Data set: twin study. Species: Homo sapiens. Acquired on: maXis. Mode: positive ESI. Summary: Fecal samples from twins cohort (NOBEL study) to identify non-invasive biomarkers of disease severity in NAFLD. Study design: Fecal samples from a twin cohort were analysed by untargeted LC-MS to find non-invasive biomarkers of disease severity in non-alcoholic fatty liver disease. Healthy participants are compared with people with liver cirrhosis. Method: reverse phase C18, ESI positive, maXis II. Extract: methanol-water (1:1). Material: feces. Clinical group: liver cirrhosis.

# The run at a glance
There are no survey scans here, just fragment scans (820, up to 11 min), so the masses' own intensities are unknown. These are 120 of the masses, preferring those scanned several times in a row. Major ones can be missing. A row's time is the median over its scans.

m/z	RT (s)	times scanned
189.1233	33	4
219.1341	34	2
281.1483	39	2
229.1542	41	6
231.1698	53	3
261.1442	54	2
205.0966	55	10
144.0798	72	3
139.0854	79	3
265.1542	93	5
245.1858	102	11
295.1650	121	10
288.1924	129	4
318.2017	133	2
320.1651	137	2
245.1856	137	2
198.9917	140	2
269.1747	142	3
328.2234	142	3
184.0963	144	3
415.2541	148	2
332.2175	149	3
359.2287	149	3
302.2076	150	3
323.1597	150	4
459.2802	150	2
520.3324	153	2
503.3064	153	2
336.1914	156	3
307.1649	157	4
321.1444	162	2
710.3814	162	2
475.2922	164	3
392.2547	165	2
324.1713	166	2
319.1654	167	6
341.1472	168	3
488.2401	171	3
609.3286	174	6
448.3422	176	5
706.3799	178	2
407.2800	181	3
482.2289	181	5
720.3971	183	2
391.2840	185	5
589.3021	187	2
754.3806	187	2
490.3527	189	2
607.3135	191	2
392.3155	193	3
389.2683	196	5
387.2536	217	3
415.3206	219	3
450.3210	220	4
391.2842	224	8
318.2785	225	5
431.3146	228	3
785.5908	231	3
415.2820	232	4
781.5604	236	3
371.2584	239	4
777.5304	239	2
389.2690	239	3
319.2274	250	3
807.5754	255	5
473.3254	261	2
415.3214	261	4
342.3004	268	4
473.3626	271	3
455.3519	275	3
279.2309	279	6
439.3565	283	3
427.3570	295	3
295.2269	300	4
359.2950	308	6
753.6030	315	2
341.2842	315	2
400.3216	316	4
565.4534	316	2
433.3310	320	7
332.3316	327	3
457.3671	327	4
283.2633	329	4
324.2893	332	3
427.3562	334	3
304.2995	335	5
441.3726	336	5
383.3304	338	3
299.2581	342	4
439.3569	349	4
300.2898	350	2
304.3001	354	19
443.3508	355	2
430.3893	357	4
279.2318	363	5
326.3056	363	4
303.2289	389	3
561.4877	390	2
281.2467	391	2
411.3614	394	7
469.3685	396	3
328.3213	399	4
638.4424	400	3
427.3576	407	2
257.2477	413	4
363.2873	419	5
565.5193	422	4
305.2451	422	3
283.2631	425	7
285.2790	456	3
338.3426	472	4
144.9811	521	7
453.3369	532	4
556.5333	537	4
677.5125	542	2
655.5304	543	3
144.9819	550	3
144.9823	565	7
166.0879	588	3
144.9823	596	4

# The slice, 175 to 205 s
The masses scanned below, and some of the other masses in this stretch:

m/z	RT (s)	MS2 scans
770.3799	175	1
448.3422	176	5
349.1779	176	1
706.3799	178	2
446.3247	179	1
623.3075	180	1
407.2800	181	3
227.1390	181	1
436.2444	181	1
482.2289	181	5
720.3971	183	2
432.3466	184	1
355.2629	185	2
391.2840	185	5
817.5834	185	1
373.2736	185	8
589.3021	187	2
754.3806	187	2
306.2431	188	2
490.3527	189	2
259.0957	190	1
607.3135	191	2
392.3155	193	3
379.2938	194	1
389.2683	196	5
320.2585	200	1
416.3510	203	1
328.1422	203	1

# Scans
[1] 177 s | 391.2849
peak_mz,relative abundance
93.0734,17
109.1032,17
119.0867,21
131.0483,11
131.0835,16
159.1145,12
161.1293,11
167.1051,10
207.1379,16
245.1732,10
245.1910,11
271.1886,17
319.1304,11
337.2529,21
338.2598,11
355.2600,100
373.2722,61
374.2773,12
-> The ion is C24H39O4+. (p = 0.99).
Peak assignments: 131.0483 C9H7O+ | 167.1051 C10H15O2+ | 207.1379 C13H19O2+ (loss of C11H20O2) | 245.1732 C13H25O4+ (loss of C11H14) | 271.1886 C15H27O4+ (loss of C9H12) | 338.2598 C24H34O+• | 355.2600 C24H35O2+ (loss of 2 H2O) | 373.2722 C24H37O3+ (loss of H2O)

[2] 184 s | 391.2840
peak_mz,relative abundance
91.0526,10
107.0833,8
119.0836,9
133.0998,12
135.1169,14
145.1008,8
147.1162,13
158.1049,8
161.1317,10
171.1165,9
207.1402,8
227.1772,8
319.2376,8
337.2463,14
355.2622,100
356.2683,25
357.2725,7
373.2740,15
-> The ion is C24H39O4+. (p = 1.00). Class: Steroids and steroid derivatives.
Peak assignments: 91.0526 C7H7+ | 133.0998 C10H13+ | 135.1169 C10H15+ | 145.1008 C11H13+ | 147.1162 C11H15+ | 161.1317 C12H17+ | 171.1165 C13H15+ | 227.1772 C17H23+ (loss of C7H16O4) | 355.2622 C24H35O2+ (loss of 2 H2O)

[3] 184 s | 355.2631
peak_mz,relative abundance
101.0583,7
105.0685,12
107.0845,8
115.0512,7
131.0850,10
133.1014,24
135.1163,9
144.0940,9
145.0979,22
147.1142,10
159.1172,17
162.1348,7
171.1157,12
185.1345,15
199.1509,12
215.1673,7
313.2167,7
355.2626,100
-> The ion is C24H35O2+. This scan alone may not settle the call.

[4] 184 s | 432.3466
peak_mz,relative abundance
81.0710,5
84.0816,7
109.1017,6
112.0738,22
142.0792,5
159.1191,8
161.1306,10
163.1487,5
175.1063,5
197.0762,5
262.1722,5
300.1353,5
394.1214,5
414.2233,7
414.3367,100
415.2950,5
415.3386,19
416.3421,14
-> The ion is C27H46NO3+. This scan alone may not settle the call. (p = 0.97).
Peak assignments: 161.1306 C12H17+ | 414.3367 C27H44NO2+ (loss of H2O)

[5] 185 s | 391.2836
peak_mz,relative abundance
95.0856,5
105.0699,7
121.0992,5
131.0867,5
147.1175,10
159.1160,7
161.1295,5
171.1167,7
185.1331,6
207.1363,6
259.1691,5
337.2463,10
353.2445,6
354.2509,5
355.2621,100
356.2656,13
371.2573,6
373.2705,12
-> The ion is C24H39O4+. (p = 1.00). Class: Steroids and steroid derivatives.
Peak assignments: 95.0856 C7H11+ | 105.0699 C8H9+ | 159.1160 C12H15+ | 171.1167 C13H15+ | 207.1363 C13H19O2+ (loss of C11H20O2) | 259.1691 C17H23O2+ (loss of C7H16O2) | 355.2621 C24H35O2+ (loss of 2 H2O) | 373.2705 C24H37O3+ (loss of H2O)

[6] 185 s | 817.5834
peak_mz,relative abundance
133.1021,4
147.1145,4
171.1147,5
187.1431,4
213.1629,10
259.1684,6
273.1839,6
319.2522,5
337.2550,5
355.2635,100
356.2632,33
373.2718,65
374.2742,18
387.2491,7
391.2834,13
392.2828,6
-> The ion is C48H81O10+.

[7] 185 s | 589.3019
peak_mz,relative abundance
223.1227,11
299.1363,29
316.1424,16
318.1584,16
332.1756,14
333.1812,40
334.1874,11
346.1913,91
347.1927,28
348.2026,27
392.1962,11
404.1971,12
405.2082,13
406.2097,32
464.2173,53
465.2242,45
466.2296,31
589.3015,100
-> Ion C33H41N4O6+, likely [M+H]+ of C33H40N4O6; structure open. (p = 0.82).
Peak assignments: 223.1227 C15H15N2+ | 299.1363 C17H19N2O3+ | 316.1424 C20H18N3O+ | 318.1584 C20H20N3O+ | 404.1971 C26H28O4+• | 405.2082 C20H29N4O5+ (loss of C13H12O) | 406.2097 C24H28N3O3+ (loss of C9H13NO3) | 465.2242 C28H33O6+ (loss of C5H8N4) | 466.2296 C26H32N3O5+ (loss of C7H9NO) | 589.3015 C33H41N4O6+ precursor
Chance of each structure for C33H40N4O6 [M+H]+: CC=C1C(=CC2=NC(=Cc3[nH]c(CC4NC(=O)C(CC)=C4C)c(C)c3CCC(=O)O)C(CCC(=O)O)=C2C)NC(=O)C1C (in silico), p=10% | something else, p=90%

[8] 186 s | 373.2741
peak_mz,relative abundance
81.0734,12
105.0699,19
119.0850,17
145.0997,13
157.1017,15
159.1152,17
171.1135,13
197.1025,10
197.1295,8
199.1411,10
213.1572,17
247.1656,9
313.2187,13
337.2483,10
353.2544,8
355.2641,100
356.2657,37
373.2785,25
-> The ion is C24H37O3+. This scan alone may not settle the call.

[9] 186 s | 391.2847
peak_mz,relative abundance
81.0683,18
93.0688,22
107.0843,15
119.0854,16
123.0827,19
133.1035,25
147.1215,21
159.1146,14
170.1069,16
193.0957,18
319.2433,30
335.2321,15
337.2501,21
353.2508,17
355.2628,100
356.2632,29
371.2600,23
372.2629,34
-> The ion is C24H39O4+.

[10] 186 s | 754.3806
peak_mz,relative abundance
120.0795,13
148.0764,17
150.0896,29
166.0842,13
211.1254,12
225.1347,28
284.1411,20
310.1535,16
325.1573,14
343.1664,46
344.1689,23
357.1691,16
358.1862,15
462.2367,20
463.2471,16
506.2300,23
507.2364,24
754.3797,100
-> Fragments with one fitting formula: 120.0795 C8H10N+.

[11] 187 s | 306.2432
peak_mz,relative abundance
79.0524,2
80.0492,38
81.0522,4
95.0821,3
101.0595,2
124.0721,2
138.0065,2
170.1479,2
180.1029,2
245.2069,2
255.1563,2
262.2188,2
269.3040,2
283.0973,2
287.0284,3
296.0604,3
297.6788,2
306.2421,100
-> Ion C19H32NO2+, likely [M]+ of C19H32NO2; structure open. This scan alone may not settle the call. (p = 0.79).
Peak assignments: 80.0492 C5H6N+ | 101.0595 C5H9O2+ | 306.2421 C19H32NO2+ precursor
Chance of each structure for C19H32NO2 [M]+: 14-pyridin-1-ium-1-yltetradecanoic acid, O=C(O)CCCCCCCCCCCCC[n+]1ccccc1, p=37% | something else, p=63%

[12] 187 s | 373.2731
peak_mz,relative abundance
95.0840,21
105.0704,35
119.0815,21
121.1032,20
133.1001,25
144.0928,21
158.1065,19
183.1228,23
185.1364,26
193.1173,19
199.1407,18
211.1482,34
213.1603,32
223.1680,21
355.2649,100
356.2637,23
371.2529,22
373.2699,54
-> The ion is C24H37O3+. This scan alone may not settle the call.

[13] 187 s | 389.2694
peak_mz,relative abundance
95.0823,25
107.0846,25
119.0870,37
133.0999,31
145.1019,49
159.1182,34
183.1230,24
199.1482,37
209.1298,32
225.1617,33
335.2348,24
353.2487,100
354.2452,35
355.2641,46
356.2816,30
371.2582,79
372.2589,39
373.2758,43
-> Best ion formula, uncertain: C24H37O4+. This scan alone may not settle the call.

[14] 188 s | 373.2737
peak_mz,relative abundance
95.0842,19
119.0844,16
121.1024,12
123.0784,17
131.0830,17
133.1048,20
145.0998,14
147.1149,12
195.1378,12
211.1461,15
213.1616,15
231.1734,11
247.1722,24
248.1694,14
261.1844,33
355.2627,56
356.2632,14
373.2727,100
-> The ion is C24H37O3+.

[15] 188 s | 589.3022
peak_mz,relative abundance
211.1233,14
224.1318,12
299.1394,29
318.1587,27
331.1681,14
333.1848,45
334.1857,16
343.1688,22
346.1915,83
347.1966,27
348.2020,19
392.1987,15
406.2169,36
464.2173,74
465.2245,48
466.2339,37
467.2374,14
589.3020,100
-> Ion C33H41N4O6+, likely [M+H]+ of C33H40N4O6; structure open. (p = 0.80).
Peak assignments: 318.1587 C20H20N3O+ | 331.1681 C23H23O2+ | 333.1848 C23H25O2+ | 343.1688 C24H23O2+ | 346.1915 C24H26O2+• | 348.2020 C19H28N2O4+• | 392.1987 C28H26NO+ (loss of C5H15N3O5) | 406.2169 C20H30N4O5+• | 465.2245 C28H33O6+ (loss of C5H8N4) | 466.2339 C31H32NO3+ (loss of C2H9N3O3) | 589.3020 C33H41N4O6+ precursor
Chance of each structure for C33H40N4O6 [M+H]+: CC=C1C(=CC2=NC(=Cc3[nH]c(CC4NC(=O)C(CC)=C4C)c(C)c3CCC(=O)O)C(CCC(=O)O)=C2C)NC(=O)C1C (in silico), p=10% | something else, p=90%

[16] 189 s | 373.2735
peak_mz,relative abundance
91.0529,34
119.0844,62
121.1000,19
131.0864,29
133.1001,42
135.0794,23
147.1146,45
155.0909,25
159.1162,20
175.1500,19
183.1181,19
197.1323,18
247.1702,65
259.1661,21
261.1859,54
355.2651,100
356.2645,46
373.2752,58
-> Fragments with one fitting formula: 159.1162 C12H15+, 133.1001 C10H13+, 121.1000 C9H13+, 119.0844 C9H11+, 91.0529 C7H7+.

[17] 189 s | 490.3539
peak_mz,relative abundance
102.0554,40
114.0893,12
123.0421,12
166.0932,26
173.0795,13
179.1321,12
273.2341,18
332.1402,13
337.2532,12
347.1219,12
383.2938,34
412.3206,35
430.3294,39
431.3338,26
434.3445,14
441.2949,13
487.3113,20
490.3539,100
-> Mass differences fit C2H4O2 to 430.3294.

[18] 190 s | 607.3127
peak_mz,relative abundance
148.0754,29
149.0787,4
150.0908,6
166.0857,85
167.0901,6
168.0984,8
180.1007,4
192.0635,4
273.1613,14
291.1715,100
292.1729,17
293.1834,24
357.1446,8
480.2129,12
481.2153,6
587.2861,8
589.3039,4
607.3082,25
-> Best ion formula, uncertain: C33H43N4O7+. (p = 0.88).
Peak assignments: 148.0754 C9H10NO+ | 150.0908 C9H12NO+ | 166.0857 C9H12NO2+ | 180.1007 C10H14NO2+ | 192.0635 C10H10NO3+ | 273.1613 C21H21+ | 291.1715 C21H23O+ | 293.1834 C16H25N2O3+ | 607.3082 C33H43N4O7+ precursor

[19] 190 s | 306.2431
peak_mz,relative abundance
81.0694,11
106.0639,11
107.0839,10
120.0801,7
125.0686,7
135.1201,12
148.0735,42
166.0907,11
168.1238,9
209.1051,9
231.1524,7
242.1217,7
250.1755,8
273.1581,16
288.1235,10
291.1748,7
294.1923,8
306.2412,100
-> The ion is C19H32NO2+.

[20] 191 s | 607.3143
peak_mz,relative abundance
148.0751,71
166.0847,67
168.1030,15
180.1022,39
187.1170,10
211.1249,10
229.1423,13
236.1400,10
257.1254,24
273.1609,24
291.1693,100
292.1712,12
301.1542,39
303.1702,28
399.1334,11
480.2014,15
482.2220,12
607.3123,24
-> Ion C33H43N4O7+, likely [M+H]+ of C33H42N4O7; structure open. (p = 0.76). Class: Tetrapyrroles and derivatives. This scan alone may not settle the call.
Peak assignments: 148.0751 C9H10NO+ | 166.0847 C9H12NO2+ | 187.1170 C7H15N4O2+ | 257.1254 C15H17N2O2+ | 273.1609 C21H21+ | 291.1693 C16H23N2O3+ | 301.1542 C17H21N2O3+ | 607.3123 C33H43N4O7+ precursor

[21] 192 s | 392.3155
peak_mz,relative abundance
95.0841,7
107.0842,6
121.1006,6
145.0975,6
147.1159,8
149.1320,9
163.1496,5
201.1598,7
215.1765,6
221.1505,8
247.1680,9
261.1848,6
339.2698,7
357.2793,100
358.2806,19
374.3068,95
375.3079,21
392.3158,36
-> Best ion formula, uncertain: C24H42NO3+. This scan alone may not settle the call.

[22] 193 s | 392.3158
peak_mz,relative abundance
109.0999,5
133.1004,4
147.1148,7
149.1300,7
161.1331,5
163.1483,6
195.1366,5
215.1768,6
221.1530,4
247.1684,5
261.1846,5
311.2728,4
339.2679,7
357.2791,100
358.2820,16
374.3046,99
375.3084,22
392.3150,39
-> The ion is C24H42NO3+.

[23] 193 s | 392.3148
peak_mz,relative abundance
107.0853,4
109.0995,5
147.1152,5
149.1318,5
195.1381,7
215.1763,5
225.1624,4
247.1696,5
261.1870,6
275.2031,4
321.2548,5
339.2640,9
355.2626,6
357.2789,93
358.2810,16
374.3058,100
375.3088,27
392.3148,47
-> The ion is C24H42NO3+.

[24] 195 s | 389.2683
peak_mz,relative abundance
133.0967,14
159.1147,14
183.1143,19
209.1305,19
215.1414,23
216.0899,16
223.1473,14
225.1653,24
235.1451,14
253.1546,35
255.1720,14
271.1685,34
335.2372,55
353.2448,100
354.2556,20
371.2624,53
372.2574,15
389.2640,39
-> The ion is C24H37O4+.

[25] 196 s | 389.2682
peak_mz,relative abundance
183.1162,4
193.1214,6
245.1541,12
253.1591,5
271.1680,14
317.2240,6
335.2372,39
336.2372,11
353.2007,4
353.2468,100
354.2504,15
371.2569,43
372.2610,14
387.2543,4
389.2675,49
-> Likely 7-Ketodeoxycholic acid, CC(CCC(=O)O)C1CCC2C3C(=O)CC4CC(O)CCC4(C)C3CC(O)C12C (C24H38O5, [M+H-H2O]+). (p = 0.70).
Peak assignments: 183.1162 C14H15+ | 193.1214 C12H17O2+ (loss of C12H20O2) | 271.1680 C18H23O2+ (loss of C6H14O2) | 317.2240 C24H29+ | 353.2468 C24H33O2+ (loss of 2 H2O) | 371.2569 C24H35O3+ (loss of H2O) | 389.2675 C24H37O4+ precursor
Chance of each structure: 7-Ketodeoxycholic acid, CC(CCC(=O)O)C1CCC2C3C(=O)CC4CC(O)CCC4(C)C3CC(O)C12C as [M+H-H2O]+, p=70% | CC(CCC(=O)O)C1CCC2C3=CCC4CC(O)CCC4(C)C3=CC(O)C21C as [M+H]+, p=4% | something else, p=26%

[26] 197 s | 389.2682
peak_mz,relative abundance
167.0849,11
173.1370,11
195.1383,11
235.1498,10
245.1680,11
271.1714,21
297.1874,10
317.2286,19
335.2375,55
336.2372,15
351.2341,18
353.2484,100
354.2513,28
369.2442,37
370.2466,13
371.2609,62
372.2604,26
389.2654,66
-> The ion is C24H37O4+. This scan alone may not settle the call.

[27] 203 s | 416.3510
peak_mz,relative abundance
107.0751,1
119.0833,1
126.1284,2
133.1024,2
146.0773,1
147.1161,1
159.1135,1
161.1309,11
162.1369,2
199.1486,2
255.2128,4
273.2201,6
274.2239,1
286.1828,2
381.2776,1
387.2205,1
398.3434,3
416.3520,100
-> The ion is C27H46NO2+.

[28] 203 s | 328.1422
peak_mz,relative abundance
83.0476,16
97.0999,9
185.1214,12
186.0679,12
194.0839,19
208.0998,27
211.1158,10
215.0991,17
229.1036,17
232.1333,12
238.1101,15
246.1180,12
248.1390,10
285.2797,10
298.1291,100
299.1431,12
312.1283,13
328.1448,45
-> Mass differences fit CH2O to 298.1291. Fragments with one fitting formula: 97.0999 C7H13+.

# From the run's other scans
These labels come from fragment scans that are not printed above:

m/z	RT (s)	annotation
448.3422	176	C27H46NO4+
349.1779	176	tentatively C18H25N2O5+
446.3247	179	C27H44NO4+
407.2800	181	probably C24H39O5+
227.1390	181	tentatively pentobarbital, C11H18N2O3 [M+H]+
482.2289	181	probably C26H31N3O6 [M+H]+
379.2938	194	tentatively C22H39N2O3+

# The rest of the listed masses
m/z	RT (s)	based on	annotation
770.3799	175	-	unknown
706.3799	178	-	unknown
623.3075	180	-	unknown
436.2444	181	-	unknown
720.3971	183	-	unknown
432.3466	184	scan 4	probably C27H46NO3+
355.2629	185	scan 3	probably C24H35O2+
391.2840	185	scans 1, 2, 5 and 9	C24H39O4+
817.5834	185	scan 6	probably C48H81O10+
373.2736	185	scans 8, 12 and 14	probably C24H37O3+
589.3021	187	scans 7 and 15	probably C33H40N4O6 [M+H]+
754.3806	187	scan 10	unknown
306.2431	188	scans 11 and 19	probably C19H32NO2 [M]+
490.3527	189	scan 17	unknown
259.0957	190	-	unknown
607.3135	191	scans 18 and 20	probably C33H42N4O7 [M+H]+
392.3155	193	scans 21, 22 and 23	tentatively C24H42NO3+
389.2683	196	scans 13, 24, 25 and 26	likely 7-Ketodeoxycholic acid, C24H38O5 [M+H-H2O]+
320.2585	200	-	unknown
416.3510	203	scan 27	probably C27H46NO2+
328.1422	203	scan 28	unknown